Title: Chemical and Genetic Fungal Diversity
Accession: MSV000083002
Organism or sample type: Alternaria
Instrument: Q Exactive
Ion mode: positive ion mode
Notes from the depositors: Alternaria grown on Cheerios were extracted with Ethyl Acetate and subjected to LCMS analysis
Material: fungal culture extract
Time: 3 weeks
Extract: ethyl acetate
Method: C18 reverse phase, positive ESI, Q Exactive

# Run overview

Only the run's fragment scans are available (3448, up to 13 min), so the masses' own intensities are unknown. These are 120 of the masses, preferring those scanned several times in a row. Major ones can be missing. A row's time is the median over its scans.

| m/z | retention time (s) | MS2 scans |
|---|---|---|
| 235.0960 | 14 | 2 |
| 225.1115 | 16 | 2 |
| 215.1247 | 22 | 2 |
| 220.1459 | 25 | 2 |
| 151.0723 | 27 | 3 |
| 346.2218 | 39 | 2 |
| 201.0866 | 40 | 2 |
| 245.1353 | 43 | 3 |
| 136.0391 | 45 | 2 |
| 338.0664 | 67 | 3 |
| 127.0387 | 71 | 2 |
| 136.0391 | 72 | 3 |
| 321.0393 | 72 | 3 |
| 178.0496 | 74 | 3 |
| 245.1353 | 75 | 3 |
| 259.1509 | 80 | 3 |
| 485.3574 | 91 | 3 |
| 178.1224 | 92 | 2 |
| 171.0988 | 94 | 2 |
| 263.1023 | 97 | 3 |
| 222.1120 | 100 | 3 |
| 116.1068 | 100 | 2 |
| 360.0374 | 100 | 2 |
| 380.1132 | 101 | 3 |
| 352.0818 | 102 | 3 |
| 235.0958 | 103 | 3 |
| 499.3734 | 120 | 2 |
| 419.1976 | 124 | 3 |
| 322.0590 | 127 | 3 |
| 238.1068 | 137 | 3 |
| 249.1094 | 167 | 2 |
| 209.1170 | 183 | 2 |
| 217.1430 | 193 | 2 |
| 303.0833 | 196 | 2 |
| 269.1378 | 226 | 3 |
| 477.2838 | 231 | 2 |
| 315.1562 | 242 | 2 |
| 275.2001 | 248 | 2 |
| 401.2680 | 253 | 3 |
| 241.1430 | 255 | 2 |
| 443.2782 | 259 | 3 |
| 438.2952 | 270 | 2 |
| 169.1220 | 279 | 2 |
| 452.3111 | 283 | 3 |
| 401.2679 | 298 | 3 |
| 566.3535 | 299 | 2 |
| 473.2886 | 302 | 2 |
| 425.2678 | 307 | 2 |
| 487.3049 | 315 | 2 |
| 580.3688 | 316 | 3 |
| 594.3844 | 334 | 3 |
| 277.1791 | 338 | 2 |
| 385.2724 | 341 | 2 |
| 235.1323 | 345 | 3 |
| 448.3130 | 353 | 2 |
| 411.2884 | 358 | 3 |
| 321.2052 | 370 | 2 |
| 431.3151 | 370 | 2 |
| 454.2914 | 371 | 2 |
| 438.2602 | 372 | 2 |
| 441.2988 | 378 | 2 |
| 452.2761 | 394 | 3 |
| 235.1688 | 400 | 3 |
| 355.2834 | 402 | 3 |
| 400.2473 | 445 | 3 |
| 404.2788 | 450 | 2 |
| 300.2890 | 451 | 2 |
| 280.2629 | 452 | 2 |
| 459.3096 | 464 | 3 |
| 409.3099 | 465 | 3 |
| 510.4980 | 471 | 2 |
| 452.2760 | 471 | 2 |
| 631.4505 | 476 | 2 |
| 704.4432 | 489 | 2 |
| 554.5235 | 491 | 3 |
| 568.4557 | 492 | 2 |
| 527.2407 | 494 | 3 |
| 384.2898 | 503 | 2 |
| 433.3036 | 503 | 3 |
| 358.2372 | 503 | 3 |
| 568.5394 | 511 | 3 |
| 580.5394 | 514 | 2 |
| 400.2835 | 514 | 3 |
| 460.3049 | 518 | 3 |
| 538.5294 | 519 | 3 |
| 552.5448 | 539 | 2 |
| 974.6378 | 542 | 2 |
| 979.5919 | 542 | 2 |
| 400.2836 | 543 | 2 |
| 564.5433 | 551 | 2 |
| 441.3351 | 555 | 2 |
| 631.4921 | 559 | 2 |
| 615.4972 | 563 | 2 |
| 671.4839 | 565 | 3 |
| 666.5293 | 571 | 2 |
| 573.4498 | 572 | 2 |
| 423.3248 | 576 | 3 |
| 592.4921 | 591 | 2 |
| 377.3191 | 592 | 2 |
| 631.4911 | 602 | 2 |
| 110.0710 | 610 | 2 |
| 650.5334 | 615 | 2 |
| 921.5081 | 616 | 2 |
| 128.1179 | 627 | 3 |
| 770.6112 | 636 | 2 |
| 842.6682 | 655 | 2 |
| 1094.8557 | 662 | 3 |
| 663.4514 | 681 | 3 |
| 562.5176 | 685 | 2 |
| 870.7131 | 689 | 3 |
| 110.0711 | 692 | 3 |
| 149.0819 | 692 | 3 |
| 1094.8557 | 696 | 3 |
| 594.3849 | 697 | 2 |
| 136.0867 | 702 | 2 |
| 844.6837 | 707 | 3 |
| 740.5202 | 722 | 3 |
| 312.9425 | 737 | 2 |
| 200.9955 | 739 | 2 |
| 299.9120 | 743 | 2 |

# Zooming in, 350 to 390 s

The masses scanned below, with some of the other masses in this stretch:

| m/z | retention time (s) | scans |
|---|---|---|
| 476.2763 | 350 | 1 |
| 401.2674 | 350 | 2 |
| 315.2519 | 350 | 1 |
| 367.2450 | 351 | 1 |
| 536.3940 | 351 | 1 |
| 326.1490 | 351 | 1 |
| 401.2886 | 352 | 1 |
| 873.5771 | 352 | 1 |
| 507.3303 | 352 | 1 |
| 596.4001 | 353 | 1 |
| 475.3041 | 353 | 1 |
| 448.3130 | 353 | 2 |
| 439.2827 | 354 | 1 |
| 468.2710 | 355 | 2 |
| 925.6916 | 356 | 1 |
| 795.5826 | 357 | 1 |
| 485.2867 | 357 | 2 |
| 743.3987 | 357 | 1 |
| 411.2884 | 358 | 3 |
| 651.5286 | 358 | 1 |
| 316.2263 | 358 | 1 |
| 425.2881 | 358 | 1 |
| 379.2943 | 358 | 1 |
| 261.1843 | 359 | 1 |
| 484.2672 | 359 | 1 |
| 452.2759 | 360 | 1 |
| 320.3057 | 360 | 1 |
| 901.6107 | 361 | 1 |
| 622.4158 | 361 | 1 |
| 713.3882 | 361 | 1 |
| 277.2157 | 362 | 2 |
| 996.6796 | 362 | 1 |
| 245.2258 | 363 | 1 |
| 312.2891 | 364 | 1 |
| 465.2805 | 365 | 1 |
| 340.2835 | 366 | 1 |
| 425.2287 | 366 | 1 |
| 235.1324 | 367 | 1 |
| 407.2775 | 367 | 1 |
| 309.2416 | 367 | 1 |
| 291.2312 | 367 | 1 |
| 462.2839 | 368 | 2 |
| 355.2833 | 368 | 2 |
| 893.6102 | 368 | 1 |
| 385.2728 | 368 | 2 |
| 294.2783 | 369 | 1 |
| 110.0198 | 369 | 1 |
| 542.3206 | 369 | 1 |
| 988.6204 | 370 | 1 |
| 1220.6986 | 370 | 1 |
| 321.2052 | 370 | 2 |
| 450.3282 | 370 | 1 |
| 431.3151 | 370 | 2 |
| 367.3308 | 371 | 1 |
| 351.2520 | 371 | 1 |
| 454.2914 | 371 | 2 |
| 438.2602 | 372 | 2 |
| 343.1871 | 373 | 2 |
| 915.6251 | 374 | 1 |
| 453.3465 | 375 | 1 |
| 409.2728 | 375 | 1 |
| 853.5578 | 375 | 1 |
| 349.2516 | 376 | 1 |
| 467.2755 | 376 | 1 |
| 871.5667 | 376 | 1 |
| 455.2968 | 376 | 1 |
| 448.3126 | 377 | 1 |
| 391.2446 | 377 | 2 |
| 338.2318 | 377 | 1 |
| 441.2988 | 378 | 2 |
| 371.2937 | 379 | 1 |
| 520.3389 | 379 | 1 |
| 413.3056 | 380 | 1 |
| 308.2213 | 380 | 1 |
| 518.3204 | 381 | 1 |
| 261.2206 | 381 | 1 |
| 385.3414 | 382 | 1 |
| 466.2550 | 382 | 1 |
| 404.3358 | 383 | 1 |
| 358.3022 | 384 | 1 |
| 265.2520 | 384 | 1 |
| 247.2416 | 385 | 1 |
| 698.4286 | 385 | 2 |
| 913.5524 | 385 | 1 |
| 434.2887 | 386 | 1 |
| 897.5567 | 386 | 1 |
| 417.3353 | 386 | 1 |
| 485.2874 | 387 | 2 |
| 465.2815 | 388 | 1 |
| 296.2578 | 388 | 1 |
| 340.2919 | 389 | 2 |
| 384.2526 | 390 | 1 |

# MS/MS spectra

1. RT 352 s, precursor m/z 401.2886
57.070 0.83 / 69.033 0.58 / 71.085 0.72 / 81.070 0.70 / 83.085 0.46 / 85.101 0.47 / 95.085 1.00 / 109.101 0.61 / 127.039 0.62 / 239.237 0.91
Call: Losses from the precursor: C6H10O5 to 239.237. By mass alone: 127.039 C6H7O3+, 95.085 C7H11+, 81.070 C6H9+, 71.085 C5H11+, 57.070 C4H9+.

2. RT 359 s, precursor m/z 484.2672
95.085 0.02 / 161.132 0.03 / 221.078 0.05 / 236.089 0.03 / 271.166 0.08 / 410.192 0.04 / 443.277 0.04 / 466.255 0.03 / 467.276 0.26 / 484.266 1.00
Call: Tentative composition C26H39NNaO6+. A better scan would help confirm this.

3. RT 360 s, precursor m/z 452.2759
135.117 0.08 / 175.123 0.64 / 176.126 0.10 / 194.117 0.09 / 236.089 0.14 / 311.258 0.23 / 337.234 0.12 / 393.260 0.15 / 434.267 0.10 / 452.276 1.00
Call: Ion formula C26H39NNaO4+; adduct and structure open. Confidence 0.90. Class: Pyrrolidines. A better scan would help confirm this.

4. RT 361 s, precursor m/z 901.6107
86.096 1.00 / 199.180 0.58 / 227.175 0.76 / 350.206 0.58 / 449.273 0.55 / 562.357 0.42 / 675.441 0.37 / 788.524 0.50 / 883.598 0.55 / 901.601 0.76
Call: By mass alone: 86.096 C5H12N+. Commonly read as 86.096 (leucine or isoleucine immonium), though other structures fit.

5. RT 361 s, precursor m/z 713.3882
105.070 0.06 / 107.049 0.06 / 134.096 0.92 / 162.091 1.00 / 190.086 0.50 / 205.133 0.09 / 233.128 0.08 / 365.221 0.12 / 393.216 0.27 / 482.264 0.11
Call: Tentative composition C41H53N4O7+. Confidence 0.56.

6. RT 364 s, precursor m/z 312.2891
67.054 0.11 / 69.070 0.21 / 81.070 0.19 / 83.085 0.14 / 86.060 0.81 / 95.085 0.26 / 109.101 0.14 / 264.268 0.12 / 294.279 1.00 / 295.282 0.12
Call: Losses from the precursor: H2O to 294.279. A weak lead: SPB 19:2;O2, C19H37NO2, [M+H]+. Confidence 0.88.

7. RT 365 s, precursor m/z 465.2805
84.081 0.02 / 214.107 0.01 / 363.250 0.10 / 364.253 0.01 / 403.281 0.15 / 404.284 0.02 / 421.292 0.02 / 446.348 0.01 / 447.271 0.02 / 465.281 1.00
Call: Losses from the precursor: H2O to 447.271, CO2 to 421.292. By mass alone: 84.081 C5H10N+.

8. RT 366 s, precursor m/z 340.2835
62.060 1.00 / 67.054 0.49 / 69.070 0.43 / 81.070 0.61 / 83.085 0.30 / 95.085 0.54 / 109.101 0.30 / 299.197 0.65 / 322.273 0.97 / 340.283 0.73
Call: Losses from the precursor: H2O to 322.273. Ion C20H38NO3+, likely [M+H]+ of C20H37NO3; structure open. Confidence 0.84.

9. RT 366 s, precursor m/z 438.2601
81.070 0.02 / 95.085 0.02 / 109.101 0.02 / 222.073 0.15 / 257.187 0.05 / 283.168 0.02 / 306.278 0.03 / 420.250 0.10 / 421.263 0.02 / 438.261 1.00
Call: Losses from the precursor: H2O to 420.250. Ion C25H37NNaO4+, likely [M+Na]+ of C25H37NO4; structure open. Confidence 0.80.

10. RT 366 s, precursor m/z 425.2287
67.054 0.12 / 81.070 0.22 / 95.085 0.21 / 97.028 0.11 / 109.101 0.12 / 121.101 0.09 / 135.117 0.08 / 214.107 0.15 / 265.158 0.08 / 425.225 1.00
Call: By mass alone: 109.101 C8H13+, 97.028 C5H5O2+, 95.085 C7H11+, 81.070 C6H9+, 67.054 C5H7+.

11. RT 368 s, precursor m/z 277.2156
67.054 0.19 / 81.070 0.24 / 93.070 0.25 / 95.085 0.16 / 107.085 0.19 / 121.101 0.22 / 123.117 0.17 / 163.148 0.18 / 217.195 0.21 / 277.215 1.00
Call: Losses from the precursor: C2H4O2 to 217.195. By mass alone: 163.148 C12H19+, 107.085 C8H11+, 93.070 C7H9+, 81.070 C6H9+, 67.054 C5H7+.

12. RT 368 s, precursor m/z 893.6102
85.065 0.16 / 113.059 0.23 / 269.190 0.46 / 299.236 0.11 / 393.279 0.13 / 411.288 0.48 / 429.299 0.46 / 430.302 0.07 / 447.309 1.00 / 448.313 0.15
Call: Tentative composition C54H85O10+. Confidence 0.56.

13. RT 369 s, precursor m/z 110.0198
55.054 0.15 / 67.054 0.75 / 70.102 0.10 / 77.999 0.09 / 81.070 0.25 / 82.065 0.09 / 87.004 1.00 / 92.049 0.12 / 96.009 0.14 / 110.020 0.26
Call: No annotation.

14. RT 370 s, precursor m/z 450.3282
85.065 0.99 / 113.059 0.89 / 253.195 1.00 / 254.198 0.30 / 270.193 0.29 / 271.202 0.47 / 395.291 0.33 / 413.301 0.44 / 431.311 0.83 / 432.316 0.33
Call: By mass alone: 113.059 C6H9O2+, 85.065 C5H9O+.

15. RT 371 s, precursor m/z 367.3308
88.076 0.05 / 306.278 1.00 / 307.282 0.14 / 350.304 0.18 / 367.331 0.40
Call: Losses from the precursor: NH3 to 350.304. Tentatively N-[2-(2-hydroxyethylamino)ethyl]octadeca-9,12-dienamide, CCCCCC=CCC=CCCCCCCCC(=O)NCCNCCO or a related isomer (C22H42N2O2, [M+H]+). Confidence 0.51.

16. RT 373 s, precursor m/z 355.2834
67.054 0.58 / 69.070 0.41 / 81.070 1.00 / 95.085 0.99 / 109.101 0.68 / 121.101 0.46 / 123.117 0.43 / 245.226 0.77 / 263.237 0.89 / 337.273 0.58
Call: Losses from the precursor: H2O to 337.273. Ion C21H39O4+, likely [M+H]+ of C21H38O4; structure open. Confidence 0.97.

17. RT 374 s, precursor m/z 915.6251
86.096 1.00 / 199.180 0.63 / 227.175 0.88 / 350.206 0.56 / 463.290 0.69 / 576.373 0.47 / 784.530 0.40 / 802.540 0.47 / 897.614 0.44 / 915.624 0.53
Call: Losses from the precursor: H2O to 897.614. Tentative composition C48H83N8O9+. A better scan would help confirm this. Confidence 0.75.

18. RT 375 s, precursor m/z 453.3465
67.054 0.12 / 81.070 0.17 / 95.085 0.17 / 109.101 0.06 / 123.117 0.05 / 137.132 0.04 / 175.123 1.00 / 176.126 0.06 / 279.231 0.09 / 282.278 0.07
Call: Tentative composition C29H45N2O2+. Confidence 0.82.

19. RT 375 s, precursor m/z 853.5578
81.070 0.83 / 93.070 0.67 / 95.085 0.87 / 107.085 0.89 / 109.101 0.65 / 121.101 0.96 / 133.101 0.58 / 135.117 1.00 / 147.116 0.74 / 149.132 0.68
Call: Tentative composition C54H77O8+. This ion alone may not settle the call. Confidence 0.81.

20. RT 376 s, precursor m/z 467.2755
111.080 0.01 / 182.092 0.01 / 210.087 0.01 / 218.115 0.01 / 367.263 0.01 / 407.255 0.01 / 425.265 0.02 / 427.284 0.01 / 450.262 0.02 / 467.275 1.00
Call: Losses from the precursor: C2H2O to 425.265, C2H4O2 to 407.255. Ion formula C27H40NaO5+; adduct and structure open. A better scan would help confirm this. Confidence 0.95.
Possible structures for C27H40O5 [M+Na]+ (probability): COC(=O)CCC(C)C1CCC2C3CCC4CC(OC(C)=O)CCC4(C)C3=CC(=O)C12C: 0.10; not listed: 0.90

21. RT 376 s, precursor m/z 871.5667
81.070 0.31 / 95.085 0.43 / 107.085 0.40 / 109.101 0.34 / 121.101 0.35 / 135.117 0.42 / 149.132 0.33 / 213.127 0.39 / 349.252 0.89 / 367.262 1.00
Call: By mass alone: 149.132 C11H17+, 135.117 C10H15+, 109.101 C8H13+, 107.085 C8H11+, 95.085 C7H11+.

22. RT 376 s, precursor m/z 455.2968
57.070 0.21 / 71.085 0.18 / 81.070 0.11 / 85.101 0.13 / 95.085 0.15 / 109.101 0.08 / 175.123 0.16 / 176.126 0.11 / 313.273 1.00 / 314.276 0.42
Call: Ion formula C21H45NO7P+; adduct and structure open. What was isolated is the M+1 isotope of that ion. Confidence 0.96.

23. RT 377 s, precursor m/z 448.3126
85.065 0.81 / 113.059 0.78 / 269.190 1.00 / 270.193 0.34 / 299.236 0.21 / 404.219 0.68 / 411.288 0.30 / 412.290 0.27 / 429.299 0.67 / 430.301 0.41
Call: Losses from the precursor: H2O to 430.301. Tentative composition C27H43O5+. What was isolated is the M+1 isotope of that ion. Confidence 0.86.

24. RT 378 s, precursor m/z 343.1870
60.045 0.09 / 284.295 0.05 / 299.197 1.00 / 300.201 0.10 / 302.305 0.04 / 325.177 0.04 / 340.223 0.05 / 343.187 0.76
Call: Losses from the precursor: CO2 to 299.197. Ion C19H28NaO4+, likely [M+Na]+ of C19H28O4; structure open. Confidence 0.75.

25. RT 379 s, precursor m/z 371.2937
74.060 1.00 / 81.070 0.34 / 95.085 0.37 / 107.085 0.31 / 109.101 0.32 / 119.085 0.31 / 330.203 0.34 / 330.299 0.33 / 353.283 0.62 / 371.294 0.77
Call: Losses from the precursor: H2O to 353.283. Ion formula C25H39O2+; adduct and structure open. Confidence 1.00.

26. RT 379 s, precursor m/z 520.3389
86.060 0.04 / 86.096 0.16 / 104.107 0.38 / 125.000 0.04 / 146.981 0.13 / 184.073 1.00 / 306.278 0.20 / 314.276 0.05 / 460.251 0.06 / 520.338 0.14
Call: Ion C26H51NO7P+, likely [M+H]+ of C26H50NO7P; structure open. Confidence 0.93.

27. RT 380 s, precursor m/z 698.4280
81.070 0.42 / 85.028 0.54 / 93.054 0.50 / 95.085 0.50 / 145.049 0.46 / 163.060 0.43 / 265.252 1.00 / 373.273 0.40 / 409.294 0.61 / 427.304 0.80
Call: Ion C33H64NO14+, likely [M+NH4]+ of C33H60O14; structure open. Confidence 0.86.

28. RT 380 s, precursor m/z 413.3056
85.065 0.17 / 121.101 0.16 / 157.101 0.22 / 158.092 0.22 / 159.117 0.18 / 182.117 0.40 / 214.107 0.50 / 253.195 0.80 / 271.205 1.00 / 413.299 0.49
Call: By mass alone: 159.117 C12H15+, 158.092 C6H12N3O2+, 157.101 C12H13+, 85.065 C5H9O+.

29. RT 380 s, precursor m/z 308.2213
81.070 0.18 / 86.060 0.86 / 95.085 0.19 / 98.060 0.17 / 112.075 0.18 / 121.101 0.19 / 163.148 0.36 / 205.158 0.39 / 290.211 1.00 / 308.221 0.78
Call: Ion formula C18H30NO3+; adduct and structure open. Confidence 1.00.

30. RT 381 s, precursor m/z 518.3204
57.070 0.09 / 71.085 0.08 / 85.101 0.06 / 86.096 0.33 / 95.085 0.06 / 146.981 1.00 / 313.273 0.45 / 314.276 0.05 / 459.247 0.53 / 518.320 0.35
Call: Losses from the precursor: C3H9N to 459.247. Likely the lipid LPC 16:0 (C24H50NO7P, [M+Na]+). Confidence 0.73.

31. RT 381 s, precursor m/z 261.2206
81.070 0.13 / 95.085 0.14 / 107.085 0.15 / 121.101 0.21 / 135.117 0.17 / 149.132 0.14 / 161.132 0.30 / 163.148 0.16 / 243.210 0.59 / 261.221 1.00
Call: Losses from the precursor: H2O to 243.210. A weak lead: FA 18:3, C18H30O2, [M+H-H2O]+. Confidence 0.62.

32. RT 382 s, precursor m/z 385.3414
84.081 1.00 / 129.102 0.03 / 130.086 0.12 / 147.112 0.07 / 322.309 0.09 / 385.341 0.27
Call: Ion C22H45N2O3+, likely [M+H]+ of C22H44N2O3; structure open. Confidence 0.99. Class: Carboxylic acids and derivatives.
Possible structures for C22H44N2O3 [M+H]+ (probability): 2-amino-6-(hexadecanoylamino)hexanoic acid, CCCCCCCCCCCCCCCC(=O)NCCCCC(N)C(=O)O: 0.18; Lys-C16:0, CCCCCCCCCCCCCCCC(=O)NC(CCCCN)C(=O)O: 0.12; not listed: 0.70

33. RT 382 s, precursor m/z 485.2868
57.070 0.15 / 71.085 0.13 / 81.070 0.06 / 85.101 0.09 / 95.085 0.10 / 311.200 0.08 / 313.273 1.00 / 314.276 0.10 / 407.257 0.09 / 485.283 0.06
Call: A weak lead: LPG 16:0, C22H45O9P, [M+H]+. Confidence 0.65.

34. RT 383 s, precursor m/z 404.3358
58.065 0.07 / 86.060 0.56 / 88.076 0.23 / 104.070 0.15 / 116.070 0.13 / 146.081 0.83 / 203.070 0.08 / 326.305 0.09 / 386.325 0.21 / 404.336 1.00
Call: Ion formula C22H46NO5+; adduct and structure open. Confidence 0.98.

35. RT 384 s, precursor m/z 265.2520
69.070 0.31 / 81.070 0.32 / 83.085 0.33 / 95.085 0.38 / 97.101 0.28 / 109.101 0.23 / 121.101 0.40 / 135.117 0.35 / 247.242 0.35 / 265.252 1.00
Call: Ion formula C18H33O+; adduct and structure open. Confidence 1.00. Class: Fatty Acyls.

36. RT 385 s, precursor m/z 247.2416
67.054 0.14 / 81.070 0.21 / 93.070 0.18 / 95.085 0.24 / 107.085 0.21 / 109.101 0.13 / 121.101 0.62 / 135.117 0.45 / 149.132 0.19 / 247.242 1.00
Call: Ion formula C18H31+; adduct and structure open. Confidence 1.00.

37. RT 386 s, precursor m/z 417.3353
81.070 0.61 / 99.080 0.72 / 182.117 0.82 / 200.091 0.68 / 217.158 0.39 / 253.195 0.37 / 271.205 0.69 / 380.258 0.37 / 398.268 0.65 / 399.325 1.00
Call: Ion formula C27H45O3+; adduct and structure open. Confidence 1.00. Class: Steroids and steroid derivatives.

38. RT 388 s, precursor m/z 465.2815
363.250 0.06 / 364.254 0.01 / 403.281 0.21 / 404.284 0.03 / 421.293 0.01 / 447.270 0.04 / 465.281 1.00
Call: Ion C24H42NaO7+, likely [M+Na]+ of C24H42O7; structure open. Confidence 0.99.

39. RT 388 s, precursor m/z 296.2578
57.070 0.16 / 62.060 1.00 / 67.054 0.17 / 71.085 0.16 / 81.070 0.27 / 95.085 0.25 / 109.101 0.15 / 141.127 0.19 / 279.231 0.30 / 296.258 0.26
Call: [M+H]+ of NAE 16:2, C18H33NO2 (rule-based lipid annotation).

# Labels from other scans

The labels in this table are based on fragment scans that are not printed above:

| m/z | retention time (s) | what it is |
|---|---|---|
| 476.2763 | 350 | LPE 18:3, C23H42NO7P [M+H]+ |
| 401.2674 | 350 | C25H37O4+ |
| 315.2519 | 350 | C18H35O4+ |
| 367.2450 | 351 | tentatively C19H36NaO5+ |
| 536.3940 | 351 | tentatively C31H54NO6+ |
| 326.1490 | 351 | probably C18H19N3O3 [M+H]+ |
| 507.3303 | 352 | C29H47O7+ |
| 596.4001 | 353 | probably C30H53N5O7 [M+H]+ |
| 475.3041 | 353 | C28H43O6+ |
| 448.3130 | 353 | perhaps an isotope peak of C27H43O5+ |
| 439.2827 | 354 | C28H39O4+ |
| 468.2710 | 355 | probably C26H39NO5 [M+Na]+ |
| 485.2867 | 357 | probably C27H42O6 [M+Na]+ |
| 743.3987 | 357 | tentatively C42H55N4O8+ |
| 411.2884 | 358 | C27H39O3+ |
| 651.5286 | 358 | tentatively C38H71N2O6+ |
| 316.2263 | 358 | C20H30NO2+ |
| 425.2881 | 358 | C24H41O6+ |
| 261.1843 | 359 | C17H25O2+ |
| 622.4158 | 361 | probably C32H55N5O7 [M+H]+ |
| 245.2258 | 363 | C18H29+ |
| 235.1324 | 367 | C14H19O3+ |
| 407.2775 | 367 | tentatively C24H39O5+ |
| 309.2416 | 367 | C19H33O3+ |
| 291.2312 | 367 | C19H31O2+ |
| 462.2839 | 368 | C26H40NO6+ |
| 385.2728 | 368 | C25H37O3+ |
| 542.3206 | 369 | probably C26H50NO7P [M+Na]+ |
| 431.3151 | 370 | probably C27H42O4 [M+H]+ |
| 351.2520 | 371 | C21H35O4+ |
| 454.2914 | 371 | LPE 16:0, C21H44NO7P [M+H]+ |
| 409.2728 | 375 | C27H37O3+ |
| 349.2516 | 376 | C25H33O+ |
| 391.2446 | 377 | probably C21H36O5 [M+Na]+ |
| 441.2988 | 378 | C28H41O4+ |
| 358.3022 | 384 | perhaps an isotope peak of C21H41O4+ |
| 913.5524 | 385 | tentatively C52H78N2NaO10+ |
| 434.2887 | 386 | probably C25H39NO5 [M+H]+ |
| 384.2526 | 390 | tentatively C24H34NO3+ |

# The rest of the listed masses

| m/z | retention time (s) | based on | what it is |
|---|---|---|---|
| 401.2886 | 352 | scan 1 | unlabelled |
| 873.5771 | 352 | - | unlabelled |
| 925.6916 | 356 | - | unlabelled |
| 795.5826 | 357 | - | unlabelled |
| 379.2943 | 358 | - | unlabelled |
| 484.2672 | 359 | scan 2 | tentatively C26H39NNaO6+ |
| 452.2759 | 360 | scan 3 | probably C26H39NNaO4+ |
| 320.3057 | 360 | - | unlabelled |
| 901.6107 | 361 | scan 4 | unlabelled |
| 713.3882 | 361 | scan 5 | tentatively C41H53N4O7+ |
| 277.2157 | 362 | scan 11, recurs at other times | unlabelled (perhaps background, or a peak's tail) |
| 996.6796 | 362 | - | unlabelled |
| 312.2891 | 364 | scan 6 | tentatively SPB 19:2;O2, C19H37NO2 [M+H]+ |
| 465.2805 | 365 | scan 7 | unlabelled |
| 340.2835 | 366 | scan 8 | probably C20H37NO3 [M+H]+ |
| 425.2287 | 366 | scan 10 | unlabelled |
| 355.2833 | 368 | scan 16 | probably C21H38O4 [M+H]+ |
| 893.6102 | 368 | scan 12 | tentatively C54H85O10+ |
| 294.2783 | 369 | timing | probably [M+H-H2O]+ of the molecule that gives 312.2891 (tentatively SPB 19:2;O2) |
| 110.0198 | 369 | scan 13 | unlabelled |
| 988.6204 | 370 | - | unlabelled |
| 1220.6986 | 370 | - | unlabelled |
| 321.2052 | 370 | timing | probably [M+H]+ of the molecule that gives 343.1871 (C19H28O4) |
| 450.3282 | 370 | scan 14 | unlabelled |
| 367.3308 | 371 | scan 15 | tentatively N-[2-(2-hydroxyethylamino)ethyl]octadeca-9,12-dienamide or an isomer, C22H42N2O2 [M+H]+ |
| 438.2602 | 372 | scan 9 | probably C25H37NO4 [M+Na]+ |
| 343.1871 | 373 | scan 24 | probably C19H28O4 [M+Na]+ |
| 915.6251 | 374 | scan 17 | tentatively C48H83N8O9+ |
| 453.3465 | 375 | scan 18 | tentatively C29H45N2O2+ |
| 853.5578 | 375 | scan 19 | tentatively C54H77O8+ |
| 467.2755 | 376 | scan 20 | probably C27H40NaO5+ |
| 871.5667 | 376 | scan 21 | unlabelled |
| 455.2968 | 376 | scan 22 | perhaps an isotope peak of C21H45NO7P+ |
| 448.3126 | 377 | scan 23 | perhaps an isotope peak of C27H43O5+ |
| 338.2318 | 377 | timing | probably [M+NH4]+ of the molecule that gives 343.1871 (C19H28O4) |
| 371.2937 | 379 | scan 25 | C25H39O2+ |
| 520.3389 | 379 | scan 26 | probably C26H50NO7P [M+H]+ |
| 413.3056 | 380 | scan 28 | unlabelled |
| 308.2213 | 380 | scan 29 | C18H30NO3+ |
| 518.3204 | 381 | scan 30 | likely LPC 16:0, C24H50NO7P [M+Na]+ |
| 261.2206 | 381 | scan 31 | tentatively FA 18:3, C18H30O2 [M+H-H2O]+ |
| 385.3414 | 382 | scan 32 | probably C22H44N2O3 [M+H]+ |
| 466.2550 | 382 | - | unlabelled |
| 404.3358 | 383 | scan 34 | C22H46NO5+ |
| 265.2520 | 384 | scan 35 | C18H33O+ |
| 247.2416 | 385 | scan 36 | C18H31+ |
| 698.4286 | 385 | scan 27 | probably C33H60O14 [M+NH4]+ |
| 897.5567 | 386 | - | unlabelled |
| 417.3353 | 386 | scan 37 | C27H45O3+ |
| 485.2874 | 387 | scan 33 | tentatively LPG 16:0, C22H45O9P [M+H]+ |
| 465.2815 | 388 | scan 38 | probably C24H42O7 [M+Na]+ |
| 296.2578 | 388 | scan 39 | NAE 16:2, C18H33NO2 [M+H]+ |
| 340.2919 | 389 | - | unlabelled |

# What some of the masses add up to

- At 364 s, 2 masses probably come from one molecule, tentatively SPB 19:2;O2 (C19H37NO2): 312.2891 [M+H]+ and 294.2783 [M+H-H2O]+.
- At 373 s, 3 masses probably come from one molecule, C19H28O4: 343.1871 [M+Na]+, 321.2052 [M+H]+ and 338.2318 [M+NH4]+.